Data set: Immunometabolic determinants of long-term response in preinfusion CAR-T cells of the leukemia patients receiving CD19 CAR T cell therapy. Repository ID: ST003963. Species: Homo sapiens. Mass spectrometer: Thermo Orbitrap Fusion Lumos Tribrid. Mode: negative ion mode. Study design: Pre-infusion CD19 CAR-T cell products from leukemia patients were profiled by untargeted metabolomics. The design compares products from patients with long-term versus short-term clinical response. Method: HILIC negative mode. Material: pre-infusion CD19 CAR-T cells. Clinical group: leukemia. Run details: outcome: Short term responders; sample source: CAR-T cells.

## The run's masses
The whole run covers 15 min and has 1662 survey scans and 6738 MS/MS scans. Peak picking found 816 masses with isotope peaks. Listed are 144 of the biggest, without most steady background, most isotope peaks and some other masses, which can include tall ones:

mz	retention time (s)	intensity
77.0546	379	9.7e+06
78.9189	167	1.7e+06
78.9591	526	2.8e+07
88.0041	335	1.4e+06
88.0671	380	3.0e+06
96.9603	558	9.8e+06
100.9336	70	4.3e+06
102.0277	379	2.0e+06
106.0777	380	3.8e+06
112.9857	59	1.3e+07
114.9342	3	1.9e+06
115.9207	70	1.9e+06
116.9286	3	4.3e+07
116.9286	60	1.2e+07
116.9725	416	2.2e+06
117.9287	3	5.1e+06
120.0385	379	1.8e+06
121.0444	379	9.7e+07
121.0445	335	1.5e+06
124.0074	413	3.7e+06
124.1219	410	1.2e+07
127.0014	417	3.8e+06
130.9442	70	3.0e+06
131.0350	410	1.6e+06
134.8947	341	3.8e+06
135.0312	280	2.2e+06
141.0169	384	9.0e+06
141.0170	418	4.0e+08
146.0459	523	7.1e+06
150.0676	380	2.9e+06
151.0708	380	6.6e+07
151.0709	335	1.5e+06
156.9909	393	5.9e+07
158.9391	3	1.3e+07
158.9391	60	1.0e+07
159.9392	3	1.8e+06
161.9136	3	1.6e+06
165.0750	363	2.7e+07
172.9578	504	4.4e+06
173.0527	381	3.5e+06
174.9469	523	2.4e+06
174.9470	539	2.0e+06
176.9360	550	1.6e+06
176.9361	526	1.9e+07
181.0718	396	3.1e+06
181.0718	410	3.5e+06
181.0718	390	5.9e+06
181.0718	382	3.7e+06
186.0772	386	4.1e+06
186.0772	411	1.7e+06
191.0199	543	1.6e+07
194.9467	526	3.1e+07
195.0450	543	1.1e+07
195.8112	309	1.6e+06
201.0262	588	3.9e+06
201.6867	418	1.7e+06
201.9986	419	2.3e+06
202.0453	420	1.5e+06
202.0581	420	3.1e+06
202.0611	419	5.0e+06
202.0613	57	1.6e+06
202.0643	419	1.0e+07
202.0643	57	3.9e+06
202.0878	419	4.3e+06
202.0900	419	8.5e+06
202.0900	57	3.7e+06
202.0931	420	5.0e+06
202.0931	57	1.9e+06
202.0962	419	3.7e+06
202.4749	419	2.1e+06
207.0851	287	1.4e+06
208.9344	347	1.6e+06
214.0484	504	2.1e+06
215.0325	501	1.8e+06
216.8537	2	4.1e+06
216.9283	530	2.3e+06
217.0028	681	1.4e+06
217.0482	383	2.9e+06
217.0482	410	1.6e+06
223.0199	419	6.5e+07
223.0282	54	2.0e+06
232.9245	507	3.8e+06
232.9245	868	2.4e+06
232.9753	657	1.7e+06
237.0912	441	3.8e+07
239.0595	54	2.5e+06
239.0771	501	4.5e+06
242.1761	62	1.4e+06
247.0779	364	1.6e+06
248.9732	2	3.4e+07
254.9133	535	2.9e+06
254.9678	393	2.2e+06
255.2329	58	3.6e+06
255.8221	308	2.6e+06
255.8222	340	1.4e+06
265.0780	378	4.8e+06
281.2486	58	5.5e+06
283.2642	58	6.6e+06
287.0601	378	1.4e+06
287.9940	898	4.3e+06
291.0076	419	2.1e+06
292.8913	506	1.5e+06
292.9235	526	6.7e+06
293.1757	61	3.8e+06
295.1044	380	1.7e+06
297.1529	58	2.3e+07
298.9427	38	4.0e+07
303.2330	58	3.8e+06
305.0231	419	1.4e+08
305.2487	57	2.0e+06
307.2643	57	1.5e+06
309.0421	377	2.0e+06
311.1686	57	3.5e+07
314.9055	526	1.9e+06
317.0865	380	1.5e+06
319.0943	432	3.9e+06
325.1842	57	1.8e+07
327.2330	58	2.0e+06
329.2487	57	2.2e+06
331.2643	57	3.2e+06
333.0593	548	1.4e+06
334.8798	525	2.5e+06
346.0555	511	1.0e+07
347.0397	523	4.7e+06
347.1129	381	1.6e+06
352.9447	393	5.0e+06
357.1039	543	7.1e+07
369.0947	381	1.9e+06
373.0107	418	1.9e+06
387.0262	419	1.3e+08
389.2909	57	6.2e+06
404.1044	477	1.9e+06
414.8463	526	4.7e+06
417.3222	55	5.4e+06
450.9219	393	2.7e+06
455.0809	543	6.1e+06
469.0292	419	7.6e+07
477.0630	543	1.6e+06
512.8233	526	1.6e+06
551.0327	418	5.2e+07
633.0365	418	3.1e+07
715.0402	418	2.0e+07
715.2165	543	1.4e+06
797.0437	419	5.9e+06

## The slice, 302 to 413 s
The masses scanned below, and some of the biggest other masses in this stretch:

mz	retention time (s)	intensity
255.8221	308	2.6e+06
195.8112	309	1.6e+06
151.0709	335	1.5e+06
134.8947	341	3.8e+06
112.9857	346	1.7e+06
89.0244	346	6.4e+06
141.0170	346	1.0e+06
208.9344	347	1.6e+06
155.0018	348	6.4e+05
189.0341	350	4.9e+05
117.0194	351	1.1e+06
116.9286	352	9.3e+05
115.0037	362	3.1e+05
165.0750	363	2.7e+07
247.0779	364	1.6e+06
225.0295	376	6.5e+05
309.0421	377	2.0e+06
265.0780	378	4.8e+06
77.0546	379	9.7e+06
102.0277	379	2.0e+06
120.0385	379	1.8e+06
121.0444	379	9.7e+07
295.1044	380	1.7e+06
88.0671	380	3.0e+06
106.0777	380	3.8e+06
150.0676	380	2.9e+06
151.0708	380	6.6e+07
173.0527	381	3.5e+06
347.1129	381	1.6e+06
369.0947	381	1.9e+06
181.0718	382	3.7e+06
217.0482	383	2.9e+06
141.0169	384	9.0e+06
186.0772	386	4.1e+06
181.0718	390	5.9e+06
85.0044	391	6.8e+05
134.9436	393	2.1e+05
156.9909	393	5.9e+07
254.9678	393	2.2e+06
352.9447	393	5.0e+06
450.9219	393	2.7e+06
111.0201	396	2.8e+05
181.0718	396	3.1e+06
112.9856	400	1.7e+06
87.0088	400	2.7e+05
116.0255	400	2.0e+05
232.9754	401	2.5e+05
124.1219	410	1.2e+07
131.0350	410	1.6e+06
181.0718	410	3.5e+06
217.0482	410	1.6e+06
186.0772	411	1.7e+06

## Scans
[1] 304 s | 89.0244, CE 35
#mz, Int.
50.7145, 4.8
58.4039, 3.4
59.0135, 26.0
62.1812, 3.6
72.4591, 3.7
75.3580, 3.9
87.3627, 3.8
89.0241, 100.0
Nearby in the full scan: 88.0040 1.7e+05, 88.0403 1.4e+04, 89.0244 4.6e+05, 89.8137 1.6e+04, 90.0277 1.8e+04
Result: Ion formula C3H5O3-; adduct and structure open. A better scan would help confirm this. (p = 0.98).
Ranked candidates for C3H6O3 [M-H]-: 3-hydroxypropionic acid, O=C(O)CCO 0.32 | Methoxyacetic acid, COCC(=O)O 0.10 | oxetane-2,2-diol, OC1(O)CCO1 0.08 | Dihydroxyacetone, O=C(CO)CO 0.03 | not listed 0.47
Annotated peaks: 59.0135: C2H3O2- loss of CH2O | 89.0241: C3H5O3- (precursor)

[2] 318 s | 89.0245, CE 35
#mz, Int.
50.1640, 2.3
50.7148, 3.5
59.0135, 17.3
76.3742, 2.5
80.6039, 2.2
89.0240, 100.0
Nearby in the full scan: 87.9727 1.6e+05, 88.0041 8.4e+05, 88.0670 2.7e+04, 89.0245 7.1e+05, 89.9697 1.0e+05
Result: C3H5O3-; most likely C3H6O3 as [M-H]-. No structure assigned. A better scan would help confirm this. (p = 0.84).
Ranked candidates for C3H6O3 [M-H]-: 2-methyloxirane-2,3-diol, CC1(O)OC1O 0.24 | Dihydroxyacetone, O=C(CO)CO 0.11 | cyclopropane-1,1,2-triol, OC1CC1(O)O 0.09 | Methoxyacetic acid, COCC(=O)O 0.07 | not listed 0.49
Annotated peaks: 59.0135: C2H3O2- loss of CH2O | 89.0240: C3H5O3- (precursor)

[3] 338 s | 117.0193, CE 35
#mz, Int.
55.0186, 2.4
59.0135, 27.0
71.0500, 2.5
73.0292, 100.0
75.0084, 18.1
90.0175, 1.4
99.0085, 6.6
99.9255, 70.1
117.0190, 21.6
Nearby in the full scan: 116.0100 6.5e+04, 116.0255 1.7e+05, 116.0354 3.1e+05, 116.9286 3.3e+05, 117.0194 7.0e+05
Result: [M-H]- of C4H6O4; best candidate, uncertain: Succinic acid, O=C(O)CCC(=O)O. (p = 0.63).
Ranked candidates for C4H6O4 [M-H]-: Succinic acid, O=C(O)CCC(=O)O 0.63 | not listed 0.37
Annotated peaks: 59.0135: C2H3O2- loss of C2H2O2 | 73.0292: C3H5O2- loss of CO2 | 75.0084: C2H3O3- loss of C2H2O | 99.0085: C4H3O3- loss of H2O | 117.0190: C4H5O4- (precursor)

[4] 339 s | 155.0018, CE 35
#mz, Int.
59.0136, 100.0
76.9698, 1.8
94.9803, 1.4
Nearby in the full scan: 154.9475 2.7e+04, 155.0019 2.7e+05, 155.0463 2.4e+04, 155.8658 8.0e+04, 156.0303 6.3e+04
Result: Best ion formula, uncertain: C3H7O5S-. This spectrum alone may not be enough to confirm it. (p = 0.84).
Ranked candidates for C3H8O5S [M-H]-: LLQ, O=S(=O)(O)CC(O)CO 0.45 | 2,2-dihydroxypropane-1-sulfonic acid, CC(O)(O)CS(=O)(=O)O 0.03 | not listed 0.52
Annotated peaks: 59.0136: C2H3O2- loss of CH4O3S

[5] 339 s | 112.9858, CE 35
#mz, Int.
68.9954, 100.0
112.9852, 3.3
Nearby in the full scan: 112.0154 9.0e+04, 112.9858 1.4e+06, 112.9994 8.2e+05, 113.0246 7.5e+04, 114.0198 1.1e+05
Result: [M-H]- of C2HF3O2, probably Trifluoroacetic acid, O=C(O)C(F)(F)F. A better scan would help confirm this. (p = 0.77).
Ranked candidates for C2HF3O2 [M-H]-: Trifluoroacetic acid, O=C(O)C(F)(F)F 0.77 | not listed 0.23
Annotated peaks: 68.9954: CF3- loss of CO2 | 112.9852: C2F3O2- (precursor)

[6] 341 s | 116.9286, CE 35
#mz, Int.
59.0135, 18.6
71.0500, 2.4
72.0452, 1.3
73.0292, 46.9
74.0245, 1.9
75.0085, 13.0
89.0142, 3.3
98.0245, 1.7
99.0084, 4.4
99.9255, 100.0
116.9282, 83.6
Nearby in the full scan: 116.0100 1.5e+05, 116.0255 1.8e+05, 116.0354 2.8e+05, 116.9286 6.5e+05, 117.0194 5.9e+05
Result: Likely inorganic or metal-containing ion. A better scan would help confirm this. (p = 0.78) The spectrum may be mixed.

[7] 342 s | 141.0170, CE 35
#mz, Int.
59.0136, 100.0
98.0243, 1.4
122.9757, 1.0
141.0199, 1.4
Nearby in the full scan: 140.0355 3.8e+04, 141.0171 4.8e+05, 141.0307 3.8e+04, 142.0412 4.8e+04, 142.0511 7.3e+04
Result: C4H6NaO4-; most likely C4H8O4 as [M+Na-2H]-. No structure assigned. This ion alone may not settle the call. (p = 0.83).
Annotated peaks: 59.0136: C2H3O2- loss of C2H3NaO2

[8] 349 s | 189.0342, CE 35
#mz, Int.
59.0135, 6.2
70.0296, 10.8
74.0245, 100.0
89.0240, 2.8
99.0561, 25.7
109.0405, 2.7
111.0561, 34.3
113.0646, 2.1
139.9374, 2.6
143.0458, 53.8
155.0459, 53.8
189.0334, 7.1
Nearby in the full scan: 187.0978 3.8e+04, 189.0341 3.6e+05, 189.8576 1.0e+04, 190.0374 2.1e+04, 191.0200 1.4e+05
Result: C6H9N2O3S-; most likely C6H10N2O3S as [M-H]-. No structure assigned. (p = 0.99). Class: Carboxylic acids and derivatives.
Ranked candidates for C6H10N2O3S [M-H]-: 2-[[(4R)-1,3-thiazolidine-4-carbonyl]amino]acetic acid, O=C(O)CNC(=O)C1CSCN1 (in silico) 0.23 | not listed 0.77
Annotated peaks: 59.0135: C2H3O2- | 70.0296: C3H4NO- | 74.0245: C2H4NO2- | 99.0561: C4H7N2O- loss of C2H2O2S | 111.0561: C5H7N2O- loss of CH2O2S | 143.0458: C5H7N2O3- loss of CH2S | 155.0459: C6H7N2O3- loss of H2S | 189.0334: C6H9N2O3S- (precursor)

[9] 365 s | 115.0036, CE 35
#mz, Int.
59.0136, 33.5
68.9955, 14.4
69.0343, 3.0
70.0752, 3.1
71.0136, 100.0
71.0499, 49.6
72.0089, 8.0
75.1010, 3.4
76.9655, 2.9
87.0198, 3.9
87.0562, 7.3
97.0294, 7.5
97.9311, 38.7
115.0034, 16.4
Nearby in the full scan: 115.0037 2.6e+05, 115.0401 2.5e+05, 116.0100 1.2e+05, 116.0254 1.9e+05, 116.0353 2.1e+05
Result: Precursor loses CO2 to 71.0136. Low-mass fragments fit 71.0136 C3H3O2-, 59.0136 C2H3O2-. No confident formula. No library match. The spectrum may be mixed.

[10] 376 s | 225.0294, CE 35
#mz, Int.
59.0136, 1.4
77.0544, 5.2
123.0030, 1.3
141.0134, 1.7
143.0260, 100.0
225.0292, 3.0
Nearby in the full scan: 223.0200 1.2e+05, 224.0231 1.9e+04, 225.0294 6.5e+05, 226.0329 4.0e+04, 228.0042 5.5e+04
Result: Formula C9H10ClF3O ([M-H]-), rings plus double bonds: 3. No structure assigned.
Annotated peaks: 143.0260: C7H8ClO- loss of C2HF3 | 225.0292: C9H9ClF3O- (precursor)

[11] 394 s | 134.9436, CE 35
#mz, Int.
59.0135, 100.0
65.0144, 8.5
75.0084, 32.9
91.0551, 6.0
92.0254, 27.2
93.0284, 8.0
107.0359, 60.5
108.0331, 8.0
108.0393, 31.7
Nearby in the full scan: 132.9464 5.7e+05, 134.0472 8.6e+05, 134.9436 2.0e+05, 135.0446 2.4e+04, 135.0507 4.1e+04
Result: No confident formula. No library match.

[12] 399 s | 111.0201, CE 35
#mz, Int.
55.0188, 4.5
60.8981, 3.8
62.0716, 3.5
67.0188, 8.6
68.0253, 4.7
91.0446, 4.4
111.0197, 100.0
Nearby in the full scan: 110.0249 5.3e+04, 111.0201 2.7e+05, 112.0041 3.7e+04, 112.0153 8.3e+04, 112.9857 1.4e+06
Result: Ion formula C4H3N2O2-; adduct and structure open.

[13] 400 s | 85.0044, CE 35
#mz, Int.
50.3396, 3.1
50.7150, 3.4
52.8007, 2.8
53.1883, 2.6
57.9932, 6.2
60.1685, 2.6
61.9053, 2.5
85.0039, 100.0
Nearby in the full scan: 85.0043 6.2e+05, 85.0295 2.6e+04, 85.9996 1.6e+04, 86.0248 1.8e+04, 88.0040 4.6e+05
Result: C2HN2O2-; most likely C2H2N2O2 as [M-H]-. No structure assigned.

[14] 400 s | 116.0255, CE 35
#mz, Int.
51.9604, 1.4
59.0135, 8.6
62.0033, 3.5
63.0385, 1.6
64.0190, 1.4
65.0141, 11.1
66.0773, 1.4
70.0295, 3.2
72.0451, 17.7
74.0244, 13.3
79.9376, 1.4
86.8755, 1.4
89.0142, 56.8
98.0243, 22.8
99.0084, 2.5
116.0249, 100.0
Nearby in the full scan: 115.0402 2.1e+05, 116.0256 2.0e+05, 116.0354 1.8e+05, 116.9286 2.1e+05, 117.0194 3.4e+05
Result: C6H2N3-; most likely C6H3N3 as [M-H]-. No structure assigned. The spectrum may be mixed.

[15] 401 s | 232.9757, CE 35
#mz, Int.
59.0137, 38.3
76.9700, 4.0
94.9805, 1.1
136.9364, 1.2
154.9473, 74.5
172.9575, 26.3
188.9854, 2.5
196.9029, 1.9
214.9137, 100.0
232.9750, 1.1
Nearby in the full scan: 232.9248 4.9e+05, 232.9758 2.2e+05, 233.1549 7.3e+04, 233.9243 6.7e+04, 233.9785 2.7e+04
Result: Likely inorganic or metal-containing ion. A better scan would help confirm this. (p = 0.78) The spectrum may be mixed.

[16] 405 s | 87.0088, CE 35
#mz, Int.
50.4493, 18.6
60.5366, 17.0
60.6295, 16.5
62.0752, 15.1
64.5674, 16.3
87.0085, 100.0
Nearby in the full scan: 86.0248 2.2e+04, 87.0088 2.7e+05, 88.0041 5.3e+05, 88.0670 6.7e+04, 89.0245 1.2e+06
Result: Ion formula C3H3O3-; adduct and structure open. A better scan would help confirm this.

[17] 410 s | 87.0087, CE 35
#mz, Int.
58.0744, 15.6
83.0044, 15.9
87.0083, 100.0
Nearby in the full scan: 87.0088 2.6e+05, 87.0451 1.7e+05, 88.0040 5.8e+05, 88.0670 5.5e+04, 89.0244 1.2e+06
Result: Ion formula C3H3O3-; adduct and structure open. A better scan would help confirm this.

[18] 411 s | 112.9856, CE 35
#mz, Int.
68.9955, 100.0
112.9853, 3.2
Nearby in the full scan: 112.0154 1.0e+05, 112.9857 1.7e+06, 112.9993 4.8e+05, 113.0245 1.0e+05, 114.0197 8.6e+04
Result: [M-H]- of C2HF3O2, probably Trifluoroacetic acid, O=C(O)C(F)(F)F. A better scan would help confirm this. (p = 0.77).
Ranked candidates for C2HF3O2 [M-H]-: Trifluoroacetic acid, O=C(O)C(F)(F)F 0.77 | not listed 0.23
Annotated peaks: 68.9955: CF3- loss of CO2 | 112.9853: C2F3O2- (precursor)

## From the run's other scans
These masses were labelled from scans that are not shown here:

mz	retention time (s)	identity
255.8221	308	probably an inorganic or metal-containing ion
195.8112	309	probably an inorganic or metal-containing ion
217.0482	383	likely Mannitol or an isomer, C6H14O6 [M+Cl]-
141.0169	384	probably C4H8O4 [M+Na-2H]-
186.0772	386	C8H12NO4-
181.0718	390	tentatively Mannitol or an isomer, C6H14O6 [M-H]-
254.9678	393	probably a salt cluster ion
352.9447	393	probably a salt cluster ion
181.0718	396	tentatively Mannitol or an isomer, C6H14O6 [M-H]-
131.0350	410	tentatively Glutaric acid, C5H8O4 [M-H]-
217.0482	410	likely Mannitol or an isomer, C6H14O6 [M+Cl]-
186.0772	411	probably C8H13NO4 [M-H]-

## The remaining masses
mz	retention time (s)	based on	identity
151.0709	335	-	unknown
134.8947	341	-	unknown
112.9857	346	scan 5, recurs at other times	likely Trifluoroacetic acid, C2HF3O2 [M-H]-, usually a lab contaminant (perhaps background, or a peak's tail)
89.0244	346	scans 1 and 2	probably C3H6O3 [M-H]-
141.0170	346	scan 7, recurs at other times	probably C4H8O4 [M+Na-2H]- (perhaps background, or a peak's tail)
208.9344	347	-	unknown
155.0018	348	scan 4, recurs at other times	tentatively C3H7O5S- (perhaps background, or a peak's tail)
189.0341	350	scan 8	probably C6H10N2O3S [M-H]-
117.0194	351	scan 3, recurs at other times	tentatively Succinic acid, C4H6O4 [M-H]- (perhaps background, or a peak's tail)
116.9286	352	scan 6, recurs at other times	probably an inorganic or metal-containing ion (perhaps background, or a peak's tail)
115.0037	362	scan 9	unknown
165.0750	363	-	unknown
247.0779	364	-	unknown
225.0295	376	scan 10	probably C9H10ClF3O [M-H]-
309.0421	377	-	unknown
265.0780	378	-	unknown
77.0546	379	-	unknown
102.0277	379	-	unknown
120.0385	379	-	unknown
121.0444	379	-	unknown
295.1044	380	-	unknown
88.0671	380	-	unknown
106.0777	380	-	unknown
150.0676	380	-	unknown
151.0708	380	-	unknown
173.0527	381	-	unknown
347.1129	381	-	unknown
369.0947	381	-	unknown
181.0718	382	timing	probably [M-H]- of the molecule that gives 217.0482 (likely Mannitol or an isomer)
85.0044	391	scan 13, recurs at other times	probably C2H2N2O2 [M-H]- (perhaps background, or a peak's tail)
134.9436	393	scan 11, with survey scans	probably an isotope peak of 132.9465
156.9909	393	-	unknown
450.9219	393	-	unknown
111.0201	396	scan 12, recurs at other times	probably C4H3N2O2- (perhaps background, or a peak's tail)
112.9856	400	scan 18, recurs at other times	likely Trifluoroacetic acid, C2HF3O2 [M-H]-, usually a lab contaminant (perhaps background, or a peak's tail)
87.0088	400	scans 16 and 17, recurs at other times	probably C3H3O3- (perhaps background, or a peak's tail)
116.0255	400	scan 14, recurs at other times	probably C6H3N3 [M-H]- (the spectrum may be mixed) (perhaps background, or a peak's tail)
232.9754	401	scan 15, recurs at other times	probably an inorganic or metal-containing ion (perhaps background, or a peak's tail)
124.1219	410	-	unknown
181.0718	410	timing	probably [M-H]- of the molecule that gives 217.0482 (likely Mannitol or an isomer)

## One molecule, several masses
- At 383 s, 2 masses probably come from one molecule, likely Mannitol or an isomer (C6H14O6): 217.0482 [M+Cl]- and 181.0718 [M-H]-.
- At 410 s, 2 masses probably come from one molecule, likely Mannitol or an isomer (C6H14O6): 217.0482 [M+Cl]- and 181.0718 [M-H]-.